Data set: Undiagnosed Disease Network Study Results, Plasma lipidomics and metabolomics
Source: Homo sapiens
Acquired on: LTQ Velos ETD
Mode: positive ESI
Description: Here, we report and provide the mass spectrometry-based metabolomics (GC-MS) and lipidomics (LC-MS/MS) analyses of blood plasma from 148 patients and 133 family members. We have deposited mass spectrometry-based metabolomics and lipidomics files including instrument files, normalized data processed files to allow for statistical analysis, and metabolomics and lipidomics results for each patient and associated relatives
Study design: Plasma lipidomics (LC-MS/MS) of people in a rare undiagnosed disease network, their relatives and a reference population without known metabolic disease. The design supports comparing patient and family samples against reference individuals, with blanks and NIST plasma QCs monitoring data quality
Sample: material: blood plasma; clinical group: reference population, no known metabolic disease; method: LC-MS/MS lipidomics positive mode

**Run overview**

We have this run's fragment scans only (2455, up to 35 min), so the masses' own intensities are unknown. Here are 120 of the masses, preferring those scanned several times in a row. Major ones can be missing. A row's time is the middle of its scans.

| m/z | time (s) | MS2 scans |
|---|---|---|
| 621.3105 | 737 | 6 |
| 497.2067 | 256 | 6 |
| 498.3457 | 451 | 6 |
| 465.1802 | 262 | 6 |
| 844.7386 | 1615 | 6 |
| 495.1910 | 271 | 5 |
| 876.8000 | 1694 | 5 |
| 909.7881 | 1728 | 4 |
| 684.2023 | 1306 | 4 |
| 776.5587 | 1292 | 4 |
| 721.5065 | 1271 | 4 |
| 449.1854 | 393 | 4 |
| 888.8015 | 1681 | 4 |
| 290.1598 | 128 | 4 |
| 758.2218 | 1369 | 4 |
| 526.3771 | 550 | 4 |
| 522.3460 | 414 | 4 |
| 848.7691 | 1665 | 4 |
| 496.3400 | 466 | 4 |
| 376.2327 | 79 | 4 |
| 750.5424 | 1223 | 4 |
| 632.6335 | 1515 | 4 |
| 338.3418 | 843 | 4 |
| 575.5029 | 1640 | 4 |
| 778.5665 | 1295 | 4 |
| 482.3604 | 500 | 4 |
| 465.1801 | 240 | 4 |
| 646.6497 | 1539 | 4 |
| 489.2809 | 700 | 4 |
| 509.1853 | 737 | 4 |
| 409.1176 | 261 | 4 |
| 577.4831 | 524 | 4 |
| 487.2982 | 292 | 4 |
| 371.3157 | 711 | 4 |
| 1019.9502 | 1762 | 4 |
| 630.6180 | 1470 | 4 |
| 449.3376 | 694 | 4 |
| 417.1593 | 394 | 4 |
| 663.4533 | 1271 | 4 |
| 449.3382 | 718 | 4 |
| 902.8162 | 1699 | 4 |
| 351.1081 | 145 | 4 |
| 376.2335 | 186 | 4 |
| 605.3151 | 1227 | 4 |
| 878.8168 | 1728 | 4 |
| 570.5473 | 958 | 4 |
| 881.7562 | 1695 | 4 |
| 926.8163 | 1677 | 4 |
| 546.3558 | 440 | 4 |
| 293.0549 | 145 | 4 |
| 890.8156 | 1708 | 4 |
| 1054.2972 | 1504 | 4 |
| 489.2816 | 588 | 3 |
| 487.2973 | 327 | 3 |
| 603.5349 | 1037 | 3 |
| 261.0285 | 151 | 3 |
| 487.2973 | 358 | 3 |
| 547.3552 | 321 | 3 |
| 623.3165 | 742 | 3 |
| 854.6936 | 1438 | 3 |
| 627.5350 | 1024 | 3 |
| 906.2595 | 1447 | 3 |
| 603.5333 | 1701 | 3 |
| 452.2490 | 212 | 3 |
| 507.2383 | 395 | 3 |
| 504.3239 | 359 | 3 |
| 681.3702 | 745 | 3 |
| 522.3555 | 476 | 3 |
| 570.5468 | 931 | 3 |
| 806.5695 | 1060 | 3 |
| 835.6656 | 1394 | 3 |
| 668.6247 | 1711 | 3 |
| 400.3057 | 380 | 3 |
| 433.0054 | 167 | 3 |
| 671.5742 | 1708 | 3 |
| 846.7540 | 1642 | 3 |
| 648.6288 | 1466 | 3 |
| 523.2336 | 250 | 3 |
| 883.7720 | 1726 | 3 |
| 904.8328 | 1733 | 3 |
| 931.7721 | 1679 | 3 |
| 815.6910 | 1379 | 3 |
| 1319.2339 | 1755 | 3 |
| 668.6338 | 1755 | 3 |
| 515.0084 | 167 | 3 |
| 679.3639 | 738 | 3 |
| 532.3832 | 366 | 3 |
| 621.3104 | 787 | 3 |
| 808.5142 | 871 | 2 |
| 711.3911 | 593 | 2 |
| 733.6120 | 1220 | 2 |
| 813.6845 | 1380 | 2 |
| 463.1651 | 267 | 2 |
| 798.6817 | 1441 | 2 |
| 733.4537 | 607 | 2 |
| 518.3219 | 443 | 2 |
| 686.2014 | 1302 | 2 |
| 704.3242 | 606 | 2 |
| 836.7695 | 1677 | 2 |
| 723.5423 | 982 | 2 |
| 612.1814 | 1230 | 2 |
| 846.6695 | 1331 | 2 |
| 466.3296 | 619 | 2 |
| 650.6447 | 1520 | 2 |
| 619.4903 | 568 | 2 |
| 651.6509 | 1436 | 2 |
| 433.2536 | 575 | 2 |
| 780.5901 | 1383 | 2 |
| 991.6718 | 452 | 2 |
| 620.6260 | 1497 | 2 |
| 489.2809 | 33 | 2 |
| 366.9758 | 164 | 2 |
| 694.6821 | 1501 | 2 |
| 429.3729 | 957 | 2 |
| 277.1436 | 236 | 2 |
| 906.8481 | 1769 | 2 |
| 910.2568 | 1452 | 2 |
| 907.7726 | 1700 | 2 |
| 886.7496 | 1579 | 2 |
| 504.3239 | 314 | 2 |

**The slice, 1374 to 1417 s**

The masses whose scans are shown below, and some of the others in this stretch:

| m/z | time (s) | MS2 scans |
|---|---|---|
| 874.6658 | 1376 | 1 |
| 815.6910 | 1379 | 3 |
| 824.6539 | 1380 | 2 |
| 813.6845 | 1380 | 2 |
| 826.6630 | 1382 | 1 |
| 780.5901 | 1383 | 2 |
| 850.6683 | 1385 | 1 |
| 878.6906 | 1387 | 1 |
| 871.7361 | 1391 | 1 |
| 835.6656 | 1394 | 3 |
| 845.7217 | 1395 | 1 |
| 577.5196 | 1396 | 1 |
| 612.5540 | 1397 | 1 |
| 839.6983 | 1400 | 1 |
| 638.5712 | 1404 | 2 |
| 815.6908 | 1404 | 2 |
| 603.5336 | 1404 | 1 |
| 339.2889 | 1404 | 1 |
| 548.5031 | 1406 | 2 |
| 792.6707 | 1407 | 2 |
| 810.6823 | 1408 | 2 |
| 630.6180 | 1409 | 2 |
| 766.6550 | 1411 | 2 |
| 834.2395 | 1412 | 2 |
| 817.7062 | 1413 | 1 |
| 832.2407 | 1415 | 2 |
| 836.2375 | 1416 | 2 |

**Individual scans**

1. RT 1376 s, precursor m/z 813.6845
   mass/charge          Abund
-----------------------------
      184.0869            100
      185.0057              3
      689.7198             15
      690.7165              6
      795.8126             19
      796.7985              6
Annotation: Likely the lipid SM 42:2;O2 (C47H93N2O6P, [M+H]+). A better scan would help confirm this.

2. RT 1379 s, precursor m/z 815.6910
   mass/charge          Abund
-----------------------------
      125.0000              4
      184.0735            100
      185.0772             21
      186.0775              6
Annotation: Likely the lipid SM 42:2;O2 (C47H93N2O6P, [M+H]+). What was isolated is the M+2 isotope of that ion.

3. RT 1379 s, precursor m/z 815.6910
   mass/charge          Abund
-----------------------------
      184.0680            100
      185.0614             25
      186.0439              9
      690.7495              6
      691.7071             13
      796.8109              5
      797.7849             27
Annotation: Best ion formula, uncertain: C47H94N2O6P+. What was isolated is the M+2 isotope of that ion.

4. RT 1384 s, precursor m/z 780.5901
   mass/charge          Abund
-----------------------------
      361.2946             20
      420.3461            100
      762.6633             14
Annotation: Likely the lipid PE 40:3 (C45H84NO8P, [M+H-H2O]+). A better scan would help confirm this.
Peak formulas, by exact mass:
  420.3461: C26H46NO3+

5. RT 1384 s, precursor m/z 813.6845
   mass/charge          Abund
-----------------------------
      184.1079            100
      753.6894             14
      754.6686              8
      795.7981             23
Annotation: Best ion formula, uncertain: C47H94N2O6P+. A better scan would help confirm this.

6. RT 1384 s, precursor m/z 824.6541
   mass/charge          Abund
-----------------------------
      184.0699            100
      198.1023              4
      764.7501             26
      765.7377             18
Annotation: Best ion formula, uncertain: C48H91NO7P+.

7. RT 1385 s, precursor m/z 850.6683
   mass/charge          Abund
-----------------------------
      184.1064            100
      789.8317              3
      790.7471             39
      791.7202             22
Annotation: Best ion formula, uncertain: C50H93NO7P+. A better scan would help confirm this. Much of the strong signal is not assigned to this ion.

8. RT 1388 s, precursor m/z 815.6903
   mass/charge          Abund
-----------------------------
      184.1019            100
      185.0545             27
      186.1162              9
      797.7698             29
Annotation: A weak lead: SM 42:2;O2, C47H93N2O6P, [M+H]+. What was isolated is the M+2 isotope of that ion.

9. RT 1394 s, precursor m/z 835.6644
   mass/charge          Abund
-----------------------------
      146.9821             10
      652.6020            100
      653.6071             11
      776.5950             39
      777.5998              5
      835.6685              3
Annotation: [M+Na]+ of SM 42:2;O2, C47H93N2O6P.
Peak formulas, by exact mass:
  146.9821: C2H5NaO4P+
  776.5950: C44H84NNaO6P+ (loss of C3H9N)
  835.6685: C47H93N2NaO6P+ precursor

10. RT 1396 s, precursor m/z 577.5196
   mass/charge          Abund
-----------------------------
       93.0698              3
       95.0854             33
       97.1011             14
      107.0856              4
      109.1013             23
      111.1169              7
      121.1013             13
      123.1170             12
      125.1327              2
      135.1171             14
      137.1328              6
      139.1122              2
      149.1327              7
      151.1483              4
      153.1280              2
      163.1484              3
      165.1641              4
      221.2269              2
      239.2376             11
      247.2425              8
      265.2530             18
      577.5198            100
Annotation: Composition C37H69O4+; not identified further.
Peak formulas, by exact mass:
  93.0698: C7H9+
  95.0854: C7H11+
  97.1011: C7H13+
  107.0856: C8H11+
  109.1013: C8H13+
  111.1169: C8H15+
  121.1013: C9H13+
  123.1170: C9H15+
  125.1327: C9H17+
  135.1171: C10H15+
  137.1328: C10H17+
  139.1122: C9H15O+
  149.1327: C11H17+
  151.1483: C11H19+
  153.1280: C10H17O+
  163.1484: C12H19+
  165.1641: C12H21+
  221.2269: C16H29+
  239.2376: C16H31O+
  247.2425: C18H31+
  265.2530: C18H33O+
  577.5198: C37H69O4+ precursor

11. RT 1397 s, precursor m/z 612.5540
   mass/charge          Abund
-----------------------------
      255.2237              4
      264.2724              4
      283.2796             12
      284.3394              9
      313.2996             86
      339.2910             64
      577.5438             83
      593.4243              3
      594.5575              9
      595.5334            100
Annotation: Best ion formula, uncertain: C37H74NO5+. A better scan would help confirm this.

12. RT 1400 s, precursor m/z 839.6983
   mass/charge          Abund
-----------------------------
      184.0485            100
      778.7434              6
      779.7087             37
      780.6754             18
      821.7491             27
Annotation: Best ion formula, uncertain: C49H96N2O6P+. A better scan would help confirm this.

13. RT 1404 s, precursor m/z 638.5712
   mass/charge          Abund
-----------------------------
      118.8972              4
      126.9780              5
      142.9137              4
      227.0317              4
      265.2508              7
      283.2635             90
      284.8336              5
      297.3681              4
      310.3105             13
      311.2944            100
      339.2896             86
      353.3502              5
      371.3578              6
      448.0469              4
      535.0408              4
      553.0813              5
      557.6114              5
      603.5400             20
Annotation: Ion C39H76NO5+, likely [M+NH4]+ of C39H72O5; structure open. Likely class: Glycerolipids. A better scan would help confirm this.
Peak formulas, by exact mass:
  283.2635: C18H35O2+
  310.3105: C20H40NO+
  311.2944: C20H39O2+
  339.2896: C21H39O3+

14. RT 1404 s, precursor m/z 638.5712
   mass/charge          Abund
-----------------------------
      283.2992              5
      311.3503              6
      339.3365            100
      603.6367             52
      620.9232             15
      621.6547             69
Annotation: Composition C39H76NO5+; not identified further. A better scan would help confirm this. Much of the strong signal is not assigned to this ion.

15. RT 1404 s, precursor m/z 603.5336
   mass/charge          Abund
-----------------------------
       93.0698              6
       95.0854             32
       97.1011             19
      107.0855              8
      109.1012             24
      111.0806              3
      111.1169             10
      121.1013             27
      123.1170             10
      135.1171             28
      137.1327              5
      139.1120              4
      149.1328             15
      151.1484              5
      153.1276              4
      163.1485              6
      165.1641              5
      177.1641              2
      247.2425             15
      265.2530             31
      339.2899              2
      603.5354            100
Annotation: Composition C39H71O4+; not identified further. Likely class: Glycerolipids.
Peak formulas, by exact mass:
  93.0698: C7H9+
  95.0854: C7H11+
  97.1011: C7H13+
  107.0855: C8H11+
  109.1012: C8H13+
  111.0806: C7H11O+
  111.1169: C8H15+
  121.1013: C9H13+
  123.1170: C9H15+
  135.1171: C10H15+
  137.1327: C10H17+
  139.1120: C9H15O+
  149.1328: C11H17+
  151.1484: C11H19+
  153.1276: C10H17O+
  163.1485: C12H19+
  165.1641: C12H21+
  177.1641: C13H21+
  247.2425: C18H31+
  265.2530: C18H33O+
  339.2899: C21H39O3+
  603.5354: C39H71O4+ precursor

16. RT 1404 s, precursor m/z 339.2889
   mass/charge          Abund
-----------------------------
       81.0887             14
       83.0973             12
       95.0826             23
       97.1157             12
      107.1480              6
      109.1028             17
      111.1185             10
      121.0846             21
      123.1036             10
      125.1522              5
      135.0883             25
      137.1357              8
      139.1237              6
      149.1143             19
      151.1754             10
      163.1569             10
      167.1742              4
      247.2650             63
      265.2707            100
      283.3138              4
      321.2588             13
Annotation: Composition C21H39O3+; not identified further. A better scan would help confirm this.

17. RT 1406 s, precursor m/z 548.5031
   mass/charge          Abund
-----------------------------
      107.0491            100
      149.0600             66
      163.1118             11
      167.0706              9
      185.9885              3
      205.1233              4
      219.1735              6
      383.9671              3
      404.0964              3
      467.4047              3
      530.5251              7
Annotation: [M+NH4]+ of C35H62O3; probably Irganox 1076, CCCCCCCCCCCCCCCCCCOC(=O)CCc1cc(C(C)(C)C)c(O)c(C(C)(C)C)c1 or a near isomer. Likely class: Fatty Acyls.
Peak formulas, by exact mass:
  107.0491: C7H7O+
  149.0600: C9H9O2+
  163.1118: C11H15O+
  167.0706: C9H11O3+

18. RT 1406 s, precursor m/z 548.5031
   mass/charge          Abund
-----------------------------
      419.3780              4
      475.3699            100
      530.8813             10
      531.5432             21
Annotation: Composition C35H66NO3+; not identified further. A better scan would help confirm this. Much of the strong signal is not assigned to this ion.

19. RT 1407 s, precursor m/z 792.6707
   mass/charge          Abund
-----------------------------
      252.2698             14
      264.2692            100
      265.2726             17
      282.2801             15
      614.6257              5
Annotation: A weak lead: HexCer 42:2;O2, C48H91NO8, [M+H-H2O]+.
Peak formulas, by exact mass:
  252.2698: C17H34N+
  264.2692: C18H34N+
  282.2801: C18H36NO+
  614.6257: C42H80NO+

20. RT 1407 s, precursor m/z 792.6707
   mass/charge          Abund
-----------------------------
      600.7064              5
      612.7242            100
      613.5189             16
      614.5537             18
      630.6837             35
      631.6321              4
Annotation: Composition C48H90NO7+; not identified further. A better scan would help confirm this. Much of the strong signal is not assigned to this ion.

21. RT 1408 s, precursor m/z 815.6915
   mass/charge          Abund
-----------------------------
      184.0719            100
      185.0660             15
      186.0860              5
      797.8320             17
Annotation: Best ion formula, uncertain: C47H94N2O6P+. What was isolated is the M+2 isotope of that ion.

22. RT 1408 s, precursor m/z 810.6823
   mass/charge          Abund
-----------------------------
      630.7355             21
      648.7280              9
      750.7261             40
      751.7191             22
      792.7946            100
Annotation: Composition C48H92NO8+; not identified further. A better scan would help confirm this. Much of the strong signal is not assigned to this ion.

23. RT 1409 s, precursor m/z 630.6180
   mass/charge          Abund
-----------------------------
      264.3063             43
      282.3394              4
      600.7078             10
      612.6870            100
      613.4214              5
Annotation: Composition C42H80NO2+; not identified further. A better scan would help confirm this. Much of the strong signal is not assigned to this ion.

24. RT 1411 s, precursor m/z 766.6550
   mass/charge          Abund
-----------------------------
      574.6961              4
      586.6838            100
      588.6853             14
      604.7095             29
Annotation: Composition C46H88NO7+; not identified further. A better scan would help confirm this. Much of the strong signal is not assigned to this ion.

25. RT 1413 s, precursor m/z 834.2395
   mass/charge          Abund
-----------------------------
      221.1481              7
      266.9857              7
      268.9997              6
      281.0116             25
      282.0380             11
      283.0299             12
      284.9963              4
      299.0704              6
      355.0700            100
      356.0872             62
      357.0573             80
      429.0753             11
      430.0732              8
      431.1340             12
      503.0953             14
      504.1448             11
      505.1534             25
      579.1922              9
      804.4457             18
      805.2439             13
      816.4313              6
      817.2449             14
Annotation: Reads as siloxane background ion. A better scan would help confirm this.

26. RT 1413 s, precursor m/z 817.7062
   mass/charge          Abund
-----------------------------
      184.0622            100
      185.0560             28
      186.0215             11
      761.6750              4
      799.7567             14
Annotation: Best ion formula, uncertain: C47H96N2O6P+. What was isolated is the M+2 isotope of that ion.

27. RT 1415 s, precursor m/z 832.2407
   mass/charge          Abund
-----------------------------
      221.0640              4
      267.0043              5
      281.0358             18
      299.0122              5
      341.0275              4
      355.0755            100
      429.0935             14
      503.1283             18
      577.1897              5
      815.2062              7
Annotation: Reads as siloxane background ion. A better scan would help confirm this.

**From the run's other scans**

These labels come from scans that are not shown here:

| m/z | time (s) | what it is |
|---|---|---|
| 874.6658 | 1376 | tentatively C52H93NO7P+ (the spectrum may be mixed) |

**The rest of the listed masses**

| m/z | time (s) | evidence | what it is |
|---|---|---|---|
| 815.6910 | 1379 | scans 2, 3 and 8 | perhaps an isotope peak of C47H94N2O6P+ |
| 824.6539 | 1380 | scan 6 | tentatively C48H91NO7P+ |
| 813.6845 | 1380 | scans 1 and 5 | likely SM 42:2;O2, C47H93N2O6P [M+H]+ |
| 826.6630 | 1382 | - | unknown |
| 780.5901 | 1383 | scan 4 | likely PE 40:3, C45H84NO8P [M+H-H2O]+ |
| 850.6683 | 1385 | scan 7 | tentatively C50H93NO7P+ (the spectrum may be mixed) |
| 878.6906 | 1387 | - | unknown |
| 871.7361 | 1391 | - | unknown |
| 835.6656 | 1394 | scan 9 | SM 42:2;O2, C47H93N2O6P [M+Na]+ |
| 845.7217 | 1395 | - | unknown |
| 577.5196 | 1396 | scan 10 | C37H69O4+ |
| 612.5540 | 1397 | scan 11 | tentatively C37H74NO5+ |
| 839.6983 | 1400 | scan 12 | tentatively C49H96N2O6P+ |
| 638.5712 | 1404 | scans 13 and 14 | probably C39H72O5 [M+NH4]+ |
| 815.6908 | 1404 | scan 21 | perhaps an isotope peak of C47H94N2O6P+ |
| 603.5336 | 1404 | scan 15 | C39H71O4+ |
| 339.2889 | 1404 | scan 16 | probably C21H39O3+ |
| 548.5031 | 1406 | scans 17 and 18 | likely Irganox 1076 or an isomer, C35H62O3 [M+NH4]+, usually a lab contaminant |
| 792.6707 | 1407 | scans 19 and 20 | tentatively HexCer 42:2;O2, C48H91NO8 [M+H-H2O]+ |
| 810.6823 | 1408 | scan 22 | probably C48H92NO8+ (the spectrum may be mixed) |
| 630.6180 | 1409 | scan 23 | probably C42H80NO2+ (the spectrum may be mixed) |
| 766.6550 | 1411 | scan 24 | probably C46H88NO7+ (the spectrum may be mixed) |
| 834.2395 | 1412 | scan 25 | probably a siloxane background ion |
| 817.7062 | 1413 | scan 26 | perhaps an isotope peak of C47H96N2O6P+ |
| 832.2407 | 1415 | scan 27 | probably a siloxane background ion |
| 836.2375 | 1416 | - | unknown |